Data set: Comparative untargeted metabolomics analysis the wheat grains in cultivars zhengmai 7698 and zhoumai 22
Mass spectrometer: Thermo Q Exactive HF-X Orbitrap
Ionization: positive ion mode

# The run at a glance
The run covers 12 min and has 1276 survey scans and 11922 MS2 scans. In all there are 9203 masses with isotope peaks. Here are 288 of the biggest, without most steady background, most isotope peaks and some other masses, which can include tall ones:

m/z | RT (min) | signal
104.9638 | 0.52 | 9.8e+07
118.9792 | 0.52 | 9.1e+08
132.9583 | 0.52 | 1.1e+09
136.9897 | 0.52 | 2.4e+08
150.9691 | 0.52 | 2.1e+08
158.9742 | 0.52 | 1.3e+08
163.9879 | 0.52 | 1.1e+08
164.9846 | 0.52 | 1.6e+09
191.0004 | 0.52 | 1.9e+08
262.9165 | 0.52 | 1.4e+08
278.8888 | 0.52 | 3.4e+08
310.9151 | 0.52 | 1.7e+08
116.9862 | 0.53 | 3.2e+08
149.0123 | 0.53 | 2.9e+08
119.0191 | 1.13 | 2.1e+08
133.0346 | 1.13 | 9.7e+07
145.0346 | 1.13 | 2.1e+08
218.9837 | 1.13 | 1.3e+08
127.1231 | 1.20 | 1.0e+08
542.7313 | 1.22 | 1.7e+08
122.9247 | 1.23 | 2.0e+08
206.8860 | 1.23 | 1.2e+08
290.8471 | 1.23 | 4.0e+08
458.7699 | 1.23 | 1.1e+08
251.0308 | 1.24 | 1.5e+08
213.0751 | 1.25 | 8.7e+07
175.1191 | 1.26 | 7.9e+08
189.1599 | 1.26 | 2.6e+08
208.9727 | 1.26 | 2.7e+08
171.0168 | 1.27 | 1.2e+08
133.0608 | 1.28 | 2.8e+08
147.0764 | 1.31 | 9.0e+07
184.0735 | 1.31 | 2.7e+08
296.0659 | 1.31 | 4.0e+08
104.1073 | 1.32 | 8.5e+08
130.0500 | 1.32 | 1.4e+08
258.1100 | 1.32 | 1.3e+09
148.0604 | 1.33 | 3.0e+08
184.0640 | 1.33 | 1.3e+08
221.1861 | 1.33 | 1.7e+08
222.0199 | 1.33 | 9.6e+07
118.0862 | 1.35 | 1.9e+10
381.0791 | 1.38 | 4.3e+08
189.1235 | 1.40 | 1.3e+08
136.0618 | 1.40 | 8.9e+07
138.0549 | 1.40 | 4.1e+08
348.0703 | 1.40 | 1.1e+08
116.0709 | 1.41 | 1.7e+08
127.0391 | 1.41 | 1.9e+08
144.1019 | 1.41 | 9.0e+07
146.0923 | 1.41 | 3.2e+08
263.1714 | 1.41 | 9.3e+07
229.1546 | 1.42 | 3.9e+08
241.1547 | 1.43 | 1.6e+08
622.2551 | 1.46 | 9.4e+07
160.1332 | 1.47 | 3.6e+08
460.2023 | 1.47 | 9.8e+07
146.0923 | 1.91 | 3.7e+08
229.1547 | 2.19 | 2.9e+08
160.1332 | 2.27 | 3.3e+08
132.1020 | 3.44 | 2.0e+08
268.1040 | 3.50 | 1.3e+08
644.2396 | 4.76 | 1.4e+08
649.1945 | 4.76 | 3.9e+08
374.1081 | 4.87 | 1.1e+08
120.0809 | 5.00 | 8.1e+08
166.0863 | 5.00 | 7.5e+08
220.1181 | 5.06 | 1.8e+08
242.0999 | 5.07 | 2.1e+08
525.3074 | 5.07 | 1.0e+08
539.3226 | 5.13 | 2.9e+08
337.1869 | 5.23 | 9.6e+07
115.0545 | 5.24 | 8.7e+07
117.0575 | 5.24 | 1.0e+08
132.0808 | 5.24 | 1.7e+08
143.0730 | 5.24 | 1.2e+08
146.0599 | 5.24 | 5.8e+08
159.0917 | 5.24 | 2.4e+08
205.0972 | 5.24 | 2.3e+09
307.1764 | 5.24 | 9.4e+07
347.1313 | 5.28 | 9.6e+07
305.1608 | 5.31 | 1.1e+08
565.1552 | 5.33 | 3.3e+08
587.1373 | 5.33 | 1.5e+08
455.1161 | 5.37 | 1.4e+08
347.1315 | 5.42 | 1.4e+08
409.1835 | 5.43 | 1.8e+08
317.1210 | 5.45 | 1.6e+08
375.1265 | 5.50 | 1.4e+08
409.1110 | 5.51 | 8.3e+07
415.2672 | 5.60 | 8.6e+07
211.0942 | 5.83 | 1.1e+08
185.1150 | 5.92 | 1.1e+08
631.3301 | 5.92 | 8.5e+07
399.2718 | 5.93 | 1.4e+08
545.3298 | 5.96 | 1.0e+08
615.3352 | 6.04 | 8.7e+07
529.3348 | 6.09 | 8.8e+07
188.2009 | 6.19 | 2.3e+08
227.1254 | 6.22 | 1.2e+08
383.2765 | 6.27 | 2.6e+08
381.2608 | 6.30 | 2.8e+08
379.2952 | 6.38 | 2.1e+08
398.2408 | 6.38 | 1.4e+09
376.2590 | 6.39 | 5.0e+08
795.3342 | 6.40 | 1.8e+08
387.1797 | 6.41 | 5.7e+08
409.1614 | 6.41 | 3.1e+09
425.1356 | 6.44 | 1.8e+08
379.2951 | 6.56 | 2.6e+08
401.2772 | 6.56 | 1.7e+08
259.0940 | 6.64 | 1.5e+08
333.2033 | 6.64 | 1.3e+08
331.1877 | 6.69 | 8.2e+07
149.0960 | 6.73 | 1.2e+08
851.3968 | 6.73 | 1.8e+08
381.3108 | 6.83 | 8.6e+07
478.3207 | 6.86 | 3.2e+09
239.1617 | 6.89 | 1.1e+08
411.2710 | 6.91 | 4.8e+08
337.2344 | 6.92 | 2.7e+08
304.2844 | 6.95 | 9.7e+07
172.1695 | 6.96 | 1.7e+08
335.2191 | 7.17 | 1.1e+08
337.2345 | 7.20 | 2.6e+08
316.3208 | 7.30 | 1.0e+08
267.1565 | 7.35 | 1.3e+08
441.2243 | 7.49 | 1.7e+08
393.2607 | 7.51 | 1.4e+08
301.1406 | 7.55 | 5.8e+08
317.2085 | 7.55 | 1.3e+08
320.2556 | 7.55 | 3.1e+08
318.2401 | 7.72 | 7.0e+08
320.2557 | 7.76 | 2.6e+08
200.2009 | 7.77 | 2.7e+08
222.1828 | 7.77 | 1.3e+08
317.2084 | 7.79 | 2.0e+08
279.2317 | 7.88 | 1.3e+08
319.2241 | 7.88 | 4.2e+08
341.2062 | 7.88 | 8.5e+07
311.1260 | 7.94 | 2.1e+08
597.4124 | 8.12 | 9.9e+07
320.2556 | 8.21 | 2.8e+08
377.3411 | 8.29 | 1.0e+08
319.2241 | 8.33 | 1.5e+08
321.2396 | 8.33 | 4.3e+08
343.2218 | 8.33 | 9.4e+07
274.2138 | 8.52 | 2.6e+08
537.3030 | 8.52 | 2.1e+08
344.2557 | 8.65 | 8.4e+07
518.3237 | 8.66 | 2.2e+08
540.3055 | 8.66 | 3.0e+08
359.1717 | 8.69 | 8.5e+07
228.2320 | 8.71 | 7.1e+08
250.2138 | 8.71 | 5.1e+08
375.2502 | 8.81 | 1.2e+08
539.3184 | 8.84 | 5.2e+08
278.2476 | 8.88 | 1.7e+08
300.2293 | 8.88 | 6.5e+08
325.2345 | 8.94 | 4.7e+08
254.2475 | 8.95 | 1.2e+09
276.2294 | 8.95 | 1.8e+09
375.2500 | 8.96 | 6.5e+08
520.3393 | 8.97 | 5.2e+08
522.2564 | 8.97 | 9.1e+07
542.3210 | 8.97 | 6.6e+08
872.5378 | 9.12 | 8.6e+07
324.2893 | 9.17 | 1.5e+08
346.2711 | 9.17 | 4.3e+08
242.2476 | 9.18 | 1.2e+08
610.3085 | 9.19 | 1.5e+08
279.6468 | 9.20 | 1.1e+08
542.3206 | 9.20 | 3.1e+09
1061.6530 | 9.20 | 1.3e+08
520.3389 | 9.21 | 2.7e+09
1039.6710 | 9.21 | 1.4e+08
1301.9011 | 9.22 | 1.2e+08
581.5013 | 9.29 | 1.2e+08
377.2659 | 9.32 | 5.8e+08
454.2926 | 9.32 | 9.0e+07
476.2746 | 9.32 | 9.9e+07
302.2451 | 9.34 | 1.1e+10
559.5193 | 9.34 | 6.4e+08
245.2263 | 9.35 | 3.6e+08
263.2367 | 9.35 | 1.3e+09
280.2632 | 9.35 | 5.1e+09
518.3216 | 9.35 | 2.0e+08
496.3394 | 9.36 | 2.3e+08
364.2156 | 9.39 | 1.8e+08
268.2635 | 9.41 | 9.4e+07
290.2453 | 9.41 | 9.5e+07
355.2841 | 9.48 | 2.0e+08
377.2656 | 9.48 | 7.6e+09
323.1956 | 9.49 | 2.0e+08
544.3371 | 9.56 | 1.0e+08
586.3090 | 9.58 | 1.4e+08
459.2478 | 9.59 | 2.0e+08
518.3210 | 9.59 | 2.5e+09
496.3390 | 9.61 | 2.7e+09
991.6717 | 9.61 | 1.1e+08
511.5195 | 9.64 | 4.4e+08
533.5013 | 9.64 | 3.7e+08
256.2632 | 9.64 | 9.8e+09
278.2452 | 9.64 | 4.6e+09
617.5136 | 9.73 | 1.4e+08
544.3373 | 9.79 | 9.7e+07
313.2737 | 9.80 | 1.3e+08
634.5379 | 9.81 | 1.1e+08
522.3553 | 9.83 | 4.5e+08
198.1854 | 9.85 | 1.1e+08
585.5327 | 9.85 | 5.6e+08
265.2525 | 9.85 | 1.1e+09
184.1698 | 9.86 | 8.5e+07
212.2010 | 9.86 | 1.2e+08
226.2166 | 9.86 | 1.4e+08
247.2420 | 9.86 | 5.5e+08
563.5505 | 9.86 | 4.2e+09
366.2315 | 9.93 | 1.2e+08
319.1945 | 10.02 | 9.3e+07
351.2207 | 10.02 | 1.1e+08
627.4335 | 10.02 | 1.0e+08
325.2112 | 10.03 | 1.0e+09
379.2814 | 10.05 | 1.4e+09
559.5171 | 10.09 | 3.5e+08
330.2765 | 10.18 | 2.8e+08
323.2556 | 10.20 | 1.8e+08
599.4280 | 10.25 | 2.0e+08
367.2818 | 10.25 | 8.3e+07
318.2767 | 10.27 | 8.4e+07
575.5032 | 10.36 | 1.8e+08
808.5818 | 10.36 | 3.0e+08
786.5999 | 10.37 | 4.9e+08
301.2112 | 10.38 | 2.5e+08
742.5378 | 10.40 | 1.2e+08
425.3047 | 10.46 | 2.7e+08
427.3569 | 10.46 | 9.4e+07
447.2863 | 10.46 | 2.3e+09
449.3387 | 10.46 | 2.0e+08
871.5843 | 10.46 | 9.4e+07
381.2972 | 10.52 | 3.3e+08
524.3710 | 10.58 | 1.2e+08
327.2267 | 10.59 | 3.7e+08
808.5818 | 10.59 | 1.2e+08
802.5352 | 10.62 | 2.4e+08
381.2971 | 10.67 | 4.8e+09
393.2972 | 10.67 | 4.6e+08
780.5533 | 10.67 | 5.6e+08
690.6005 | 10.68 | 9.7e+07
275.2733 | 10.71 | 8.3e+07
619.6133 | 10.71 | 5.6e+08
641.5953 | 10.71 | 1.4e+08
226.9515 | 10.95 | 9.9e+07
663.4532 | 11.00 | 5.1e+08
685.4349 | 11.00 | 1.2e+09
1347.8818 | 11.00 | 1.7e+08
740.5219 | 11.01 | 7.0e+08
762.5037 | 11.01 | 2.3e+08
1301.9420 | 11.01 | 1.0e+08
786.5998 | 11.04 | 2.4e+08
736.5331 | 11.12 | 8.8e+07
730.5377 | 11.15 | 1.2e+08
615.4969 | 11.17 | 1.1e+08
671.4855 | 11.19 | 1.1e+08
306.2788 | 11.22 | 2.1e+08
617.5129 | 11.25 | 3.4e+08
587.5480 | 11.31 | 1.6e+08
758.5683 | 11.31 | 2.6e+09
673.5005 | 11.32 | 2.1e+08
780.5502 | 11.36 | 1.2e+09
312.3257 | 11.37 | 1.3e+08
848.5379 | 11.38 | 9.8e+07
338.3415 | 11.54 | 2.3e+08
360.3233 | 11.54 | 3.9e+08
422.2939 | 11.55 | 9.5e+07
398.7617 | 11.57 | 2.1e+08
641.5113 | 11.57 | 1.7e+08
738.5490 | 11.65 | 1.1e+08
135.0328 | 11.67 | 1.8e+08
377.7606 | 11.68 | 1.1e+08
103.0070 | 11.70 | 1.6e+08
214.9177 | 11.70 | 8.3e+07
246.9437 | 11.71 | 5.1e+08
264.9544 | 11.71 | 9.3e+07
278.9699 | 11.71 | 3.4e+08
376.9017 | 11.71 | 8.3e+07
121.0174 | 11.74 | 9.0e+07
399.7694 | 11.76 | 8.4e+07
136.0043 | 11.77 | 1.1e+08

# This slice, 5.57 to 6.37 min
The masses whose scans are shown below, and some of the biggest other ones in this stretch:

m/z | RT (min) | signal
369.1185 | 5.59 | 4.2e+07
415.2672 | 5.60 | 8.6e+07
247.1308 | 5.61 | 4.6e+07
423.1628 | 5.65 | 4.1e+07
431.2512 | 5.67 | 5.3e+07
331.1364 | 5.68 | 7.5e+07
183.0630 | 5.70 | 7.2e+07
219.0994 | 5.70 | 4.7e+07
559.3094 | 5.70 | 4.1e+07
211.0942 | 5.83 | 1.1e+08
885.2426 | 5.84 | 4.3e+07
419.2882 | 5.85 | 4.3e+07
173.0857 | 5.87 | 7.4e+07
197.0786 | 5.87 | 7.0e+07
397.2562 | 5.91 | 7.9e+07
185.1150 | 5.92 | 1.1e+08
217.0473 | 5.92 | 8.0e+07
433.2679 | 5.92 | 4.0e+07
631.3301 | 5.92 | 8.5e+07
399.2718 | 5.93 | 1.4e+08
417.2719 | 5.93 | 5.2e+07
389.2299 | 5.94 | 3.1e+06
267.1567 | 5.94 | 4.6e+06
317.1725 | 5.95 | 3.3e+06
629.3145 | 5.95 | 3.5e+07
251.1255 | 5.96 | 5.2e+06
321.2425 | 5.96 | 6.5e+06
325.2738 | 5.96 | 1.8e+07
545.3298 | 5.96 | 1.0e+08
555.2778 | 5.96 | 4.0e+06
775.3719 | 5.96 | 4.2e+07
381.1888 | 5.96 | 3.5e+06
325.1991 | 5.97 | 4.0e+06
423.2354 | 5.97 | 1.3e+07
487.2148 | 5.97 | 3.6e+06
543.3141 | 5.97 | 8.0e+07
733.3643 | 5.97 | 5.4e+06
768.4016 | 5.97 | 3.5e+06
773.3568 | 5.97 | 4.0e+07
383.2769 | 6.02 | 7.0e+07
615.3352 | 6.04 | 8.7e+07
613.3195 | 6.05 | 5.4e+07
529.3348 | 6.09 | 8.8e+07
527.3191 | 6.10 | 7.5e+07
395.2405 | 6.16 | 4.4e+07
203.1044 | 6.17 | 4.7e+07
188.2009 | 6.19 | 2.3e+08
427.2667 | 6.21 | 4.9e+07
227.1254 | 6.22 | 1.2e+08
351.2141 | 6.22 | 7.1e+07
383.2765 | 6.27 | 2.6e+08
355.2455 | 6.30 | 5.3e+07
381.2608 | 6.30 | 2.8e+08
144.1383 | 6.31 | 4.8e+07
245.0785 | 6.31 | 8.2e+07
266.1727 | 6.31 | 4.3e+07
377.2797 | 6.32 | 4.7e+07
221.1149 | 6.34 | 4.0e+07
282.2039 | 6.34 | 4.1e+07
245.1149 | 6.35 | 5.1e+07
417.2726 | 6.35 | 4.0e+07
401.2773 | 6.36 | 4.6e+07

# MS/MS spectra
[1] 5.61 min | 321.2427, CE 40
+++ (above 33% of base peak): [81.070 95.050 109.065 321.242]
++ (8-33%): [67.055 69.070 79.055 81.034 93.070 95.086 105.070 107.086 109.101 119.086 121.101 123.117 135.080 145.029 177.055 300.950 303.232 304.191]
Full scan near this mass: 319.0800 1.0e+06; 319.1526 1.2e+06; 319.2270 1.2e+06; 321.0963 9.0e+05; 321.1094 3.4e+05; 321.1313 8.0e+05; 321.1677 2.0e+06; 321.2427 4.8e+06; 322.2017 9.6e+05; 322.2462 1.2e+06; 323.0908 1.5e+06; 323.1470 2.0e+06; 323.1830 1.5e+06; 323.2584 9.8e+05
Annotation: Likely formula C20H32O3 ([M+H]+, ion C20H33O3+). Confidence 0.80.
Annotated peaks: 67.055: C5H7+ | 69.070: C5H9+ | 79.055: C6H7+ | 81.034: C5H5O+ | 81.070: C6H9+ | 93.070: C7H9+ | 95.050: C6H7O+ | 95.086: C7H11+ | 105.070: C8H9+ | 107.086: C8H11+ | 109.065: C7H9O+ | 109.101: C8H13+ | 119.086: C9H11+ | 121.101: C9H13+ | 123.117: C9H15+ | 135.080: C9H11O+ | 303.232: C20H31O2+ | 321.242: C20H33O3+ precursor

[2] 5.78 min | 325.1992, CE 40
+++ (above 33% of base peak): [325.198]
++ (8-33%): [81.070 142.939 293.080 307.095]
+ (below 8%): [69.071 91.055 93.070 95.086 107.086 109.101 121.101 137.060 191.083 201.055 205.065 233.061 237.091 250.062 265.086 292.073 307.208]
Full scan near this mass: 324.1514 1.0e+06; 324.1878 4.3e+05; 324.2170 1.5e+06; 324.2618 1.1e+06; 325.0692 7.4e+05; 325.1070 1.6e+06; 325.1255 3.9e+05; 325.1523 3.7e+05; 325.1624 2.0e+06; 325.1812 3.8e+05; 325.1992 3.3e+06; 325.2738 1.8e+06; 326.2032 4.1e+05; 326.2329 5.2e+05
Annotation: Small ions: 121.101 C9H13+, 109.101 C8H13+, 107.086 C8H11+, 95.086 C7H11+, 93.070 C7H9+, 91.055 C7H7+, 81.070 C6H9+, 69.071 C5H9+. Possible markers: 91.055 (benzyl or tropylium). The spectrum may be mixed.

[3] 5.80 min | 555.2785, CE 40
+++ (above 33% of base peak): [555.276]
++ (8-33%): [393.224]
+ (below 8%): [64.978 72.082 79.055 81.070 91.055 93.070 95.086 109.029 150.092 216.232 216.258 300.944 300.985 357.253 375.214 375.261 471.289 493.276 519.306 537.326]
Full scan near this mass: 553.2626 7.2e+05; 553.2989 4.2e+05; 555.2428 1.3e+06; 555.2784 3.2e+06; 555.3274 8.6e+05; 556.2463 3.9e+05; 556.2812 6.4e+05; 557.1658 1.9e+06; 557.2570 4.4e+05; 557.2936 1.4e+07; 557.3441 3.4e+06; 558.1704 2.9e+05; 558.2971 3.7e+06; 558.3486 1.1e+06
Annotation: Small ions: 150.092 C9H12NO+, 109.029 C6H5O2+, 95.086 C7H11+, 93.070 C7H9+, 91.055 C7H7+, 81.070 C6H9+, 79.055 C6H7+, 72.082 C4H10N+. Possible markers: 91.055 (benzyl or tropylium).

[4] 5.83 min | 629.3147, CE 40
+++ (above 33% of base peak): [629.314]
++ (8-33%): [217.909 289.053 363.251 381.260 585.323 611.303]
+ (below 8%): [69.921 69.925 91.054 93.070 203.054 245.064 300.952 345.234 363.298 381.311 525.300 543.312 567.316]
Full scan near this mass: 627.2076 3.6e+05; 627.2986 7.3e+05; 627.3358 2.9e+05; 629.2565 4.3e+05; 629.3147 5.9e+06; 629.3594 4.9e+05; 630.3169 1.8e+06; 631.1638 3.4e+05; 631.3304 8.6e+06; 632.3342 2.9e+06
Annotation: Small ions: 93.070 C7H9+, 91.054 C7H7+.

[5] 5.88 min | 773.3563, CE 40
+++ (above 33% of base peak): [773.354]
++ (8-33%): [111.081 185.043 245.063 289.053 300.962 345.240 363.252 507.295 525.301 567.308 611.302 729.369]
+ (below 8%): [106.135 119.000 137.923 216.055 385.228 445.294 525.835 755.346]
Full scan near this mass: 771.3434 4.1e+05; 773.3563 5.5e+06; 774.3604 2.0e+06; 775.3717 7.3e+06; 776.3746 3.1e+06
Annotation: Ion formula probably C35H58NaO17+. Confidence 0.72.
Annotated peaks: 111.081: C7H11O+ | 185.043: C6H10NaO5+ | 245.063: C8H14NaO7+ | 289.053: C9H14NaO9+ | 345.240: C20H34NaO3+ | 363.252: C20H36NaO4+ | 445.294: C25H42NaO5+ | 729.369: C34H58NaO15+ | 755.346: C35H56NaO16+ | 773.354: C35H58NaO17+ precursor

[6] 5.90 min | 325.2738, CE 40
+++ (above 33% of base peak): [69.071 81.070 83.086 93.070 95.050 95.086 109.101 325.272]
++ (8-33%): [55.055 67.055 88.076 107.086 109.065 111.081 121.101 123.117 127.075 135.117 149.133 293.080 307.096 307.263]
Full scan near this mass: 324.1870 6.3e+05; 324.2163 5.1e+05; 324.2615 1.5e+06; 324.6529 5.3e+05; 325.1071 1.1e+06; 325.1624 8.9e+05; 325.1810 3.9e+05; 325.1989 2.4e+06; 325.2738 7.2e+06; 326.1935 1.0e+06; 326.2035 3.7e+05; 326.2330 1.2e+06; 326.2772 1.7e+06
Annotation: Neutral losses: H2O to 307.263. Small ions: 149.133 C11H17+, 135.117 C10H15+, 127.075 C7H11O2+, 123.117 C9H15+, 121.101 C9H13+, 111.081 C7H11O+, 109.101 C8H13+, 109.065 C7H9O+, 107.086 C8H11+, 95.086 C7H11+, 95.050 C6H7O+, 93.070 C7H9+, 88.076 C4H10NO+, 83.086 C6H11+, 81.070 C6H9+, 69.071 C5H9+, 67.055 C5H7+, 55.055 C4H7+.

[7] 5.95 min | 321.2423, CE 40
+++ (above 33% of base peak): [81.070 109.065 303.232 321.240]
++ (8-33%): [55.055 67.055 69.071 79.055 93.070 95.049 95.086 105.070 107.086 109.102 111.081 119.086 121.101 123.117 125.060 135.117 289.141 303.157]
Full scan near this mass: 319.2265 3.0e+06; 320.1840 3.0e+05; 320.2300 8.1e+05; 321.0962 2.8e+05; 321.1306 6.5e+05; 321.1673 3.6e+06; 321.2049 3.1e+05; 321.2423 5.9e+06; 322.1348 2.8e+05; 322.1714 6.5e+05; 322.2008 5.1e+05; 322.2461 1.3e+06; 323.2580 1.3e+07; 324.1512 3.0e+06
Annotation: Likely formula C20H32O3 ([M+H]+, ion C20H33O3+). Confidence 0.83.
Annotated peaks: 55.055: C4H7+ | 67.055: C5H7+ | 69.071: C5H9+ | 79.055: C6H7+ | 81.070: C6H9+ | 93.070: C7H9+ | 95.049: C6H7O+ | 95.086: C7H11+ | 105.070: C8H9+ | 107.086: C8H11+ | 109.065: C7H9O+ | 109.102: C8H13+ | 111.081: C7H11O+ | 119.086: C9H11+ | 121.101: C9H13+ | 123.117: C9H15+ | 125.060: C7H9O2+ | 135.117: C10H15+ | 303.232: C20H31O2+ | 321.240: C20H33O3+ precursor

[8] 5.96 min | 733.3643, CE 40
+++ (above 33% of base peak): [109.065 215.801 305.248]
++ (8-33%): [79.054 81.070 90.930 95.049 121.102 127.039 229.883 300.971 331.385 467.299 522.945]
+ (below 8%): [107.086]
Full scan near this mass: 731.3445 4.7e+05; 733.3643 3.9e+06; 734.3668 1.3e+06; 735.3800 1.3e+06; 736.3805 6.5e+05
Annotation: Small ions: 121.102 C9H13+, 109.065 C7H9O+, 107.086 C8H11+, 95.049 C6H7O+, 81.070 C6H9+, 79.054 C6H7+.

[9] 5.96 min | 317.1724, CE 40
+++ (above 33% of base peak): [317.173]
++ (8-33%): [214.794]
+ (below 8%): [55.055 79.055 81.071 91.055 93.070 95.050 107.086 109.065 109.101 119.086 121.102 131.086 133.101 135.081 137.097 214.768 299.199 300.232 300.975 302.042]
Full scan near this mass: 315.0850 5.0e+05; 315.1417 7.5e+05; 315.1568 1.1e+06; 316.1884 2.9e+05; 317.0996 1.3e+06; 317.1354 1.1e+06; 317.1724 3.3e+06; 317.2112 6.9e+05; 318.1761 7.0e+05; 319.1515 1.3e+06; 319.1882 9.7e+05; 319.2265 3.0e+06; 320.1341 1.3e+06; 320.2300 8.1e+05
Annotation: Ion formula probably C17H26NaO4+. This scan alone may not settle the call. Confidence 0.78.
Annotated peaks: 55.055: C4H7+ | 79.055: C6H7+ | 81.071: C6H9+ | 91.055: C7H7+ | 93.070: C7H9+ | 95.050: C6H7O+ | 107.086: C8H11+ | 109.065: C7H9O+ | 109.101: C8H13+ | 119.086: C9H11+ | 121.102: C9H13+ | 131.086: C10H11+ | 133.101: C10H13+ | 135.081: C9H11O+ | 137.097: C9H13O+ | 317.173: C17H26NaO4+ precursor

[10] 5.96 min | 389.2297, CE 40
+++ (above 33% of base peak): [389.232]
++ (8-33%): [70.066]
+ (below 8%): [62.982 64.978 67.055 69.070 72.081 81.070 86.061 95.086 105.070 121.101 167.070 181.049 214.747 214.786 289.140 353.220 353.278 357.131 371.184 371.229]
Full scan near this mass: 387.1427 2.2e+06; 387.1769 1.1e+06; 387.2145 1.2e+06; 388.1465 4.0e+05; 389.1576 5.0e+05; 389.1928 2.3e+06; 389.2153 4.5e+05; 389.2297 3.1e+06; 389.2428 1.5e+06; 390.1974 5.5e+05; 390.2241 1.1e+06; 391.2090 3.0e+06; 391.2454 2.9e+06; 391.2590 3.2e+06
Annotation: Small ions: 121.101 C9H13+, 105.070 C8H9+, 95.086 C7H11+, 86.061 C4H8NO+, 81.070 C6H9+, 72.081 C4H10N+, 70.066 C4H8N+, 69.070 C5H9+, 67.055 C5H7+. Possible markers: 70.066 (proline immonium). The spectrum may be mixed.

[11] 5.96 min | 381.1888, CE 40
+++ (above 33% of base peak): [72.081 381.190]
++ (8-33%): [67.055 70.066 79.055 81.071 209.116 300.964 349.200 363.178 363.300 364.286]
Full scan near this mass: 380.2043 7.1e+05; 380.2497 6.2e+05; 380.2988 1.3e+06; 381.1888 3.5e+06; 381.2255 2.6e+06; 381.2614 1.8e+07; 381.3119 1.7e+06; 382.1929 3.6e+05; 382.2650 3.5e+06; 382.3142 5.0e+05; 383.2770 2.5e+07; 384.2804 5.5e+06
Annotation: Small ions: 81.071 C6H9+, 79.055 C6H7+, 72.081 C4H10N+, 70.066 C4H8N+, 67.055 C5H7+. Possible markers: 70.066 (proline immonium). The spectrum may be mixed.

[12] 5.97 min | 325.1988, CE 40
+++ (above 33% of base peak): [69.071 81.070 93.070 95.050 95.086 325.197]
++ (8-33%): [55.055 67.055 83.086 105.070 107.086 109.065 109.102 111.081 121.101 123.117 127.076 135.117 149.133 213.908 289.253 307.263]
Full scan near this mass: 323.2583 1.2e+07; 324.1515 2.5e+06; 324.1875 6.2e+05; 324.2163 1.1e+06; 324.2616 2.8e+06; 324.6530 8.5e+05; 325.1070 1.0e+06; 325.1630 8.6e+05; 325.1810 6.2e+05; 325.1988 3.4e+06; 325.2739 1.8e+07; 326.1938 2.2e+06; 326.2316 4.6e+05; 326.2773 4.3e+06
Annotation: Small ions: 149.133 C11H17+, 135.117 C10H15+, 127.076 C7H11O2+, 123.117 C9H15+, 121.101 C9H13+, 111.081 C7H11O+, 109.102 C8H13+, 109.065 C7H9O+, 107.086 C8H11+, 105.070 C8H9+, 95.086 C7H11+, 95.050 C6H7O+, 93.070 C7H9+, 83.086 C6H11+, 81.070 C6H9+, 69.071 C5H9+, 67.055 C5H7+, 55.055 C4H7+. The spectrum may be mixed.

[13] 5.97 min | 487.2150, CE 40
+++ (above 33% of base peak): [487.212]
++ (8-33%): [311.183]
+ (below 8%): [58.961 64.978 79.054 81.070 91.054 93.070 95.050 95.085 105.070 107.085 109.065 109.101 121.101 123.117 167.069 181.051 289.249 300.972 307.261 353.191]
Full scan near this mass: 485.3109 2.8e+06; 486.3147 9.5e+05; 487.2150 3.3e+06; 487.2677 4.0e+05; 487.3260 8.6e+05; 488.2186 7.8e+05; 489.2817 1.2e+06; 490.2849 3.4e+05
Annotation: Neutral losses: C6H8O6 to 311.183. Small ions: 123.117 C9H15+, 121.101 C9H13+, 109.101 C8H13+, 107.085 C8H11+, 105.070 C8H9+, 95.085 C7H11+, 95.050 C6H7O+, 93.070 C7H9+, 91.054 C7H7+, 81.070 C6H9+, 79.054 C6H7+.

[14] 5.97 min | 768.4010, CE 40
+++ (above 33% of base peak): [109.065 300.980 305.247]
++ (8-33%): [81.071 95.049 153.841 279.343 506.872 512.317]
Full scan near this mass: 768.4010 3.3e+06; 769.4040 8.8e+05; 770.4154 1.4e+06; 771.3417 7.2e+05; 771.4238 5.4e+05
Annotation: Ion formula probably C35H62NO17+. This ion alone may not settle the call.

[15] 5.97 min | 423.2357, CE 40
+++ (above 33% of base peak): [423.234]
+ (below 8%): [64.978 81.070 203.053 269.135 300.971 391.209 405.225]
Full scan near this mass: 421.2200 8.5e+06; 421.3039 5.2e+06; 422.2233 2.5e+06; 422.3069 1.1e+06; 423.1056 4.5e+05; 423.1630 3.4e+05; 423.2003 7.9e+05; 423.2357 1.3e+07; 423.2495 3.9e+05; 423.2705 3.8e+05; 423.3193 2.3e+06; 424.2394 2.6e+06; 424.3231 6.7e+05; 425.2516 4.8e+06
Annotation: Likely formula C21H36O7 ([M+Na]+, ion C21H36NaO7+). Confidence 0.84.
Annotated peaks: 81.070: C6H9+ | 203.053: C6H12NaO6+ | 391.209: C20H32NaO6+ | 405.225: C21H34NaO6+ | 423.234: C21H36NaO7+ precursor

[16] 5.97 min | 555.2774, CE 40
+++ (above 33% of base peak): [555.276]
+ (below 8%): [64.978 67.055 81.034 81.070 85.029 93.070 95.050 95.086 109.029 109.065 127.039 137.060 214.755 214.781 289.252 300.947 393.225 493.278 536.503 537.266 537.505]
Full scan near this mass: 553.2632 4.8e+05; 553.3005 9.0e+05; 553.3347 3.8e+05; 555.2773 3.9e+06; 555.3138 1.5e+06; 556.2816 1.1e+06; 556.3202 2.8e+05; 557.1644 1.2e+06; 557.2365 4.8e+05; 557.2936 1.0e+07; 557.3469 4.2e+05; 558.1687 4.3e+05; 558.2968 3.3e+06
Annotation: Neutral losses: C6H10O5 to 393.225. Small ions: 109.065 C7H9O+, 109.029 C6H5O2+, 95.086 C7H11+, 95.050 C6H7O+, 93.070 C7H9+, 85.029 C4H5O2+, 81.070 C6H9+, 81.034 C5H5O+, 67.055 C5H7+.

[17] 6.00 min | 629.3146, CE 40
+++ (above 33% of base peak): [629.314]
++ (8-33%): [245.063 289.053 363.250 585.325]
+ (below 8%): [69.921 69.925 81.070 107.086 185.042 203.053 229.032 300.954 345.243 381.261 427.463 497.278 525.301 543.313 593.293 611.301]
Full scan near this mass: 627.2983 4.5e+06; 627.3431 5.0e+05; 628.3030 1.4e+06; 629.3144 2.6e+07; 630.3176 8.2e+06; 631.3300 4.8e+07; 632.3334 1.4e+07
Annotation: Likely formula C29H50O13 ([M+Na]+, ion C29H50NaO13+). Confidence 0.73.
Annotated peaks: 203.053: C6H12NaO6+ | 229.032: C7H10NaO7+ | 245.063: C8H14NaO7+ | 289.053: C9H14NaO9+ | 543.313: C26H48NaO10+ | 585.325: C28H50NaO11+ | 629.314: C29H50NaO13+ precursor

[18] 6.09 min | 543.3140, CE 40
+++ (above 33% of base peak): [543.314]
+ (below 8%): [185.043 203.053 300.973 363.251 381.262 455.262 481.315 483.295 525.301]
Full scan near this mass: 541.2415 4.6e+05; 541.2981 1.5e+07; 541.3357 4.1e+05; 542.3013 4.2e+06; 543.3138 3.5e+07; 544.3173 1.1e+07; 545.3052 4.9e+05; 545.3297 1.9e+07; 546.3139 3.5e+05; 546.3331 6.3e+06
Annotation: Likely formula C26H48O10 ([M+Na]+, ion C26H48NaO10+). Confidence 0.97.
Annotated peaks: 185.043: C6H10NaO5+ | 203.053: C6H12NaO6+ | 363.251: C20H36NaO4+ | 381.262: C20H38NaO5+ | 455.262: C22H40NaO8+ | 481.315: C25H46NaO7+ | 483.295: C24H44NaO8+ | 543.314: C26H48NaO10+ precursor

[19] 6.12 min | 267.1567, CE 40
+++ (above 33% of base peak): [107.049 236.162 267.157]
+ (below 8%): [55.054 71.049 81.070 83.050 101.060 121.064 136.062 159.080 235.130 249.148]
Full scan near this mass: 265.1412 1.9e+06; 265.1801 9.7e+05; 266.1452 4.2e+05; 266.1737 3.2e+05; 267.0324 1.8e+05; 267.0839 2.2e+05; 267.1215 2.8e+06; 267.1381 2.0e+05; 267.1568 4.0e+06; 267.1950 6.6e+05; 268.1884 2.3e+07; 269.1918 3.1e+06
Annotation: Ion formula probably C13H24NaO4+. This ion alone may not settle the call. The spectrum may be mixed.

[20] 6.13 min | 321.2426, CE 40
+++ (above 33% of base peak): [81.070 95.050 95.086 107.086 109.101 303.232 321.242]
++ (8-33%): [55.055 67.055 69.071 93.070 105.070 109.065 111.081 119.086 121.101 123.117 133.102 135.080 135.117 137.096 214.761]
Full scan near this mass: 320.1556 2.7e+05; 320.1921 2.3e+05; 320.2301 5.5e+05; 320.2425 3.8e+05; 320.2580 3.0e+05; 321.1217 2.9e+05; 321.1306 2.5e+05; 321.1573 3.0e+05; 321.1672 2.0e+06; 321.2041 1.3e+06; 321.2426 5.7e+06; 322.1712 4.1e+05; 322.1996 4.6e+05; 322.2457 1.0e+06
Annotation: Ion formula C20H33O3+; adduct and structure open. Confidence 1.00.
Annotated peaks: 55.055: C4H7+ | 67.055: C5H7+ | 69.071: C5H9+ | 81.070: C6H9+ | 93.070: C7H9+ | 95.050: C6H7O+ | 95.086: C7H11+ | 105.070: C8H9+ | 107.086: C8H11+ | 109.065: C7H9O+ | 109.101: C8H13+ | 111.081: C7H11O+ | 119.086: C9H11+ | 121.101: C9H13+ | 123.117: C9H15+ | 133.102: C10H13+ | 135.080: C9H11O+ | 135.117: C10H15+ | 137.096: C9H13O+ | 303.232: C20H31O2+ | 321.242: C20H33O3+ precursor

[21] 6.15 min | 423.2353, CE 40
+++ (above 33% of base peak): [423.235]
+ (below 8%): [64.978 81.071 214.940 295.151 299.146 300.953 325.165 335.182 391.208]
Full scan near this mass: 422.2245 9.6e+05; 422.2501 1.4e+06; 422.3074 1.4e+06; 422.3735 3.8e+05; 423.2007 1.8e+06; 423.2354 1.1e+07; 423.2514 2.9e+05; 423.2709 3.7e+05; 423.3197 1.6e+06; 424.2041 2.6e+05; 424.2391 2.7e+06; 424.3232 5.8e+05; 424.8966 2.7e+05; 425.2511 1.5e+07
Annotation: Ion formula probably C21H36NaO7+. This ion alone may not settle the call.

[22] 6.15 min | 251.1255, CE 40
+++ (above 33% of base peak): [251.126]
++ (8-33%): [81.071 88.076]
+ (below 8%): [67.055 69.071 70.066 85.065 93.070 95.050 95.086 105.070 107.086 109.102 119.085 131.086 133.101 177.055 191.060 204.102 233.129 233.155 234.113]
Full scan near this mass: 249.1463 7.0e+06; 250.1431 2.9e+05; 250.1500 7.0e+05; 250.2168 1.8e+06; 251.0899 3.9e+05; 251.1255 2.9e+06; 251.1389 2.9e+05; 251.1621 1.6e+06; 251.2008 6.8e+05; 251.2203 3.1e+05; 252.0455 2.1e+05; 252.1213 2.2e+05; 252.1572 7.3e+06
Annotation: Small ions: 109.102 C8H13+, 107.086 C8H11+, 95.086 C7H11+, 95.050 C6H7O+, 93.070 C7H9+, 88.076 C4H10NO+, 85.065 C5H9O+, 81.071 C6H9+, 70.066 C4H8N+, 69.071 C5H9+, 67.055 C5H7+. Possible markers: 70.066 (proline immonium). The spectrum may be mixed.

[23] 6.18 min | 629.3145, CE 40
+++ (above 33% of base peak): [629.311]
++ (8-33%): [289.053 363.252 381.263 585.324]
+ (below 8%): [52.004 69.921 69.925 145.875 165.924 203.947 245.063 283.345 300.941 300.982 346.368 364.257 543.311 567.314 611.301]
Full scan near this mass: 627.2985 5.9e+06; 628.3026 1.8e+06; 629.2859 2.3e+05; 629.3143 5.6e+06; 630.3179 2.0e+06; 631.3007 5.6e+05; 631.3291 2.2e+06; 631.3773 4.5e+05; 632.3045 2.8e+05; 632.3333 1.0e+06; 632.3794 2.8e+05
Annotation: Not annotated.

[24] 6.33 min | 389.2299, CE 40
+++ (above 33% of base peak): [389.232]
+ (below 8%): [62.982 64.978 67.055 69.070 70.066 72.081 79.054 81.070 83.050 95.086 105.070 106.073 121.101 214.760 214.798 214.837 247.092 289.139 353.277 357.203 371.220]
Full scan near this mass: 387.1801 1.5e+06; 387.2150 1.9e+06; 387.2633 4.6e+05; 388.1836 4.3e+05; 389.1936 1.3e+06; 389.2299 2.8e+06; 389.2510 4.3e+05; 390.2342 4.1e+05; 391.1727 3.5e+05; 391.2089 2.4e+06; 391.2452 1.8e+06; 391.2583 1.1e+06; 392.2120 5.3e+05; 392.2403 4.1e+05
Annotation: Neutral losses: H2O to 371.220. Small ions: 121.101 C9H13+, 105.070 C8H9+, 95.086 C7H11+, 83.050 C5H7O+, 81.070 C6H9+, 79.054 C6H7+, 72.081 C4H10N+, 70.066 C4H8N+, 69.070 C5H9+, 67.055 C5H7+. Possible markers: 70.066 (proline immonium).

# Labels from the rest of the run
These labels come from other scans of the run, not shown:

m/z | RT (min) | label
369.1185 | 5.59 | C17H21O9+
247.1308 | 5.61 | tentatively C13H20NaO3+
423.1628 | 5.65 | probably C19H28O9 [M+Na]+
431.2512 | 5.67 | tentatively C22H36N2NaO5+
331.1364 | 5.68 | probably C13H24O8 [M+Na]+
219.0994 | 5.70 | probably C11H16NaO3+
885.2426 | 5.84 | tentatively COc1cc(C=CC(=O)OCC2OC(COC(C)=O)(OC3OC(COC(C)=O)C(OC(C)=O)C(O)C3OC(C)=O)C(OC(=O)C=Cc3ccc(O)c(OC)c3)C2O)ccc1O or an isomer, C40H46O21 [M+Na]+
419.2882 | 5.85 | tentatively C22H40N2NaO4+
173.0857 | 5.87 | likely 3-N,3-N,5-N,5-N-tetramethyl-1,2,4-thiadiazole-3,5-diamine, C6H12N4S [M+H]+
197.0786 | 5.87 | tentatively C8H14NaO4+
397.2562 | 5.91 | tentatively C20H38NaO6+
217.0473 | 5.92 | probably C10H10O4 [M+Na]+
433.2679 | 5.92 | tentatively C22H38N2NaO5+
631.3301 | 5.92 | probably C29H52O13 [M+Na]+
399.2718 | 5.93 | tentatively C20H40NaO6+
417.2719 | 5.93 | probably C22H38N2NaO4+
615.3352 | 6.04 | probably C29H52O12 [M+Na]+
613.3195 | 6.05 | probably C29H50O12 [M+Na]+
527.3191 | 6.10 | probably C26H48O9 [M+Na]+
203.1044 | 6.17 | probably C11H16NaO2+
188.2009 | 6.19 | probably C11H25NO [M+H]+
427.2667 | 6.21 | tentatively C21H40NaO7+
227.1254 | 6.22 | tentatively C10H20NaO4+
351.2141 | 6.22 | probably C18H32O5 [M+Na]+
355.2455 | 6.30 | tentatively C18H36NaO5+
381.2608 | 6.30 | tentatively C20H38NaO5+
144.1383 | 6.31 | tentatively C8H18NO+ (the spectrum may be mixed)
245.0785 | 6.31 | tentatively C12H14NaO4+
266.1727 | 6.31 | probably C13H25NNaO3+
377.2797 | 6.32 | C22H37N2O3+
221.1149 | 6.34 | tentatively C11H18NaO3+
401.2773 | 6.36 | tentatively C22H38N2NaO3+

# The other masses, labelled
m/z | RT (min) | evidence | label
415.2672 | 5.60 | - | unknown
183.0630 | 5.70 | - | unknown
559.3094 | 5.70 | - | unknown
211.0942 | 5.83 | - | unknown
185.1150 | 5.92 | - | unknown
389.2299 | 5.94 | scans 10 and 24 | unknown
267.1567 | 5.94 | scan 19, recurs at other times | tentatively C13H24NaO4+ (the spectrum may be mixed) (perhaps background, or a peak's tail)
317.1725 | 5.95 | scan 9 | tentatively C17H26NaO4+
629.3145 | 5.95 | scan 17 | probably C29H50O13 [M+Na]+
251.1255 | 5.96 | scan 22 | unknown
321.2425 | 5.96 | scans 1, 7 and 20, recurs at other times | probably C20H32O3 [M+H]+ (perhaps background, or a peak's tail)
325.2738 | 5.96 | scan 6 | unknown
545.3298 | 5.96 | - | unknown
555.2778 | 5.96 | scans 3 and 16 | unknown
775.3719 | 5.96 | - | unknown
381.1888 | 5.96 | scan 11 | unknown
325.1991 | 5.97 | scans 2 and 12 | unknown
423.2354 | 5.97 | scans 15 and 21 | probably C21H36O7 [M+Na]+
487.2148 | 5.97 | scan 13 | unknown
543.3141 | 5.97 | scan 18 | probably C26H48O10 [M+Na]+
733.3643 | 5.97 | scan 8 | unknown
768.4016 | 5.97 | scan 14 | tentatively C35H62NO17+
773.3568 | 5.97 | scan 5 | tentatively C35H58NaO17+
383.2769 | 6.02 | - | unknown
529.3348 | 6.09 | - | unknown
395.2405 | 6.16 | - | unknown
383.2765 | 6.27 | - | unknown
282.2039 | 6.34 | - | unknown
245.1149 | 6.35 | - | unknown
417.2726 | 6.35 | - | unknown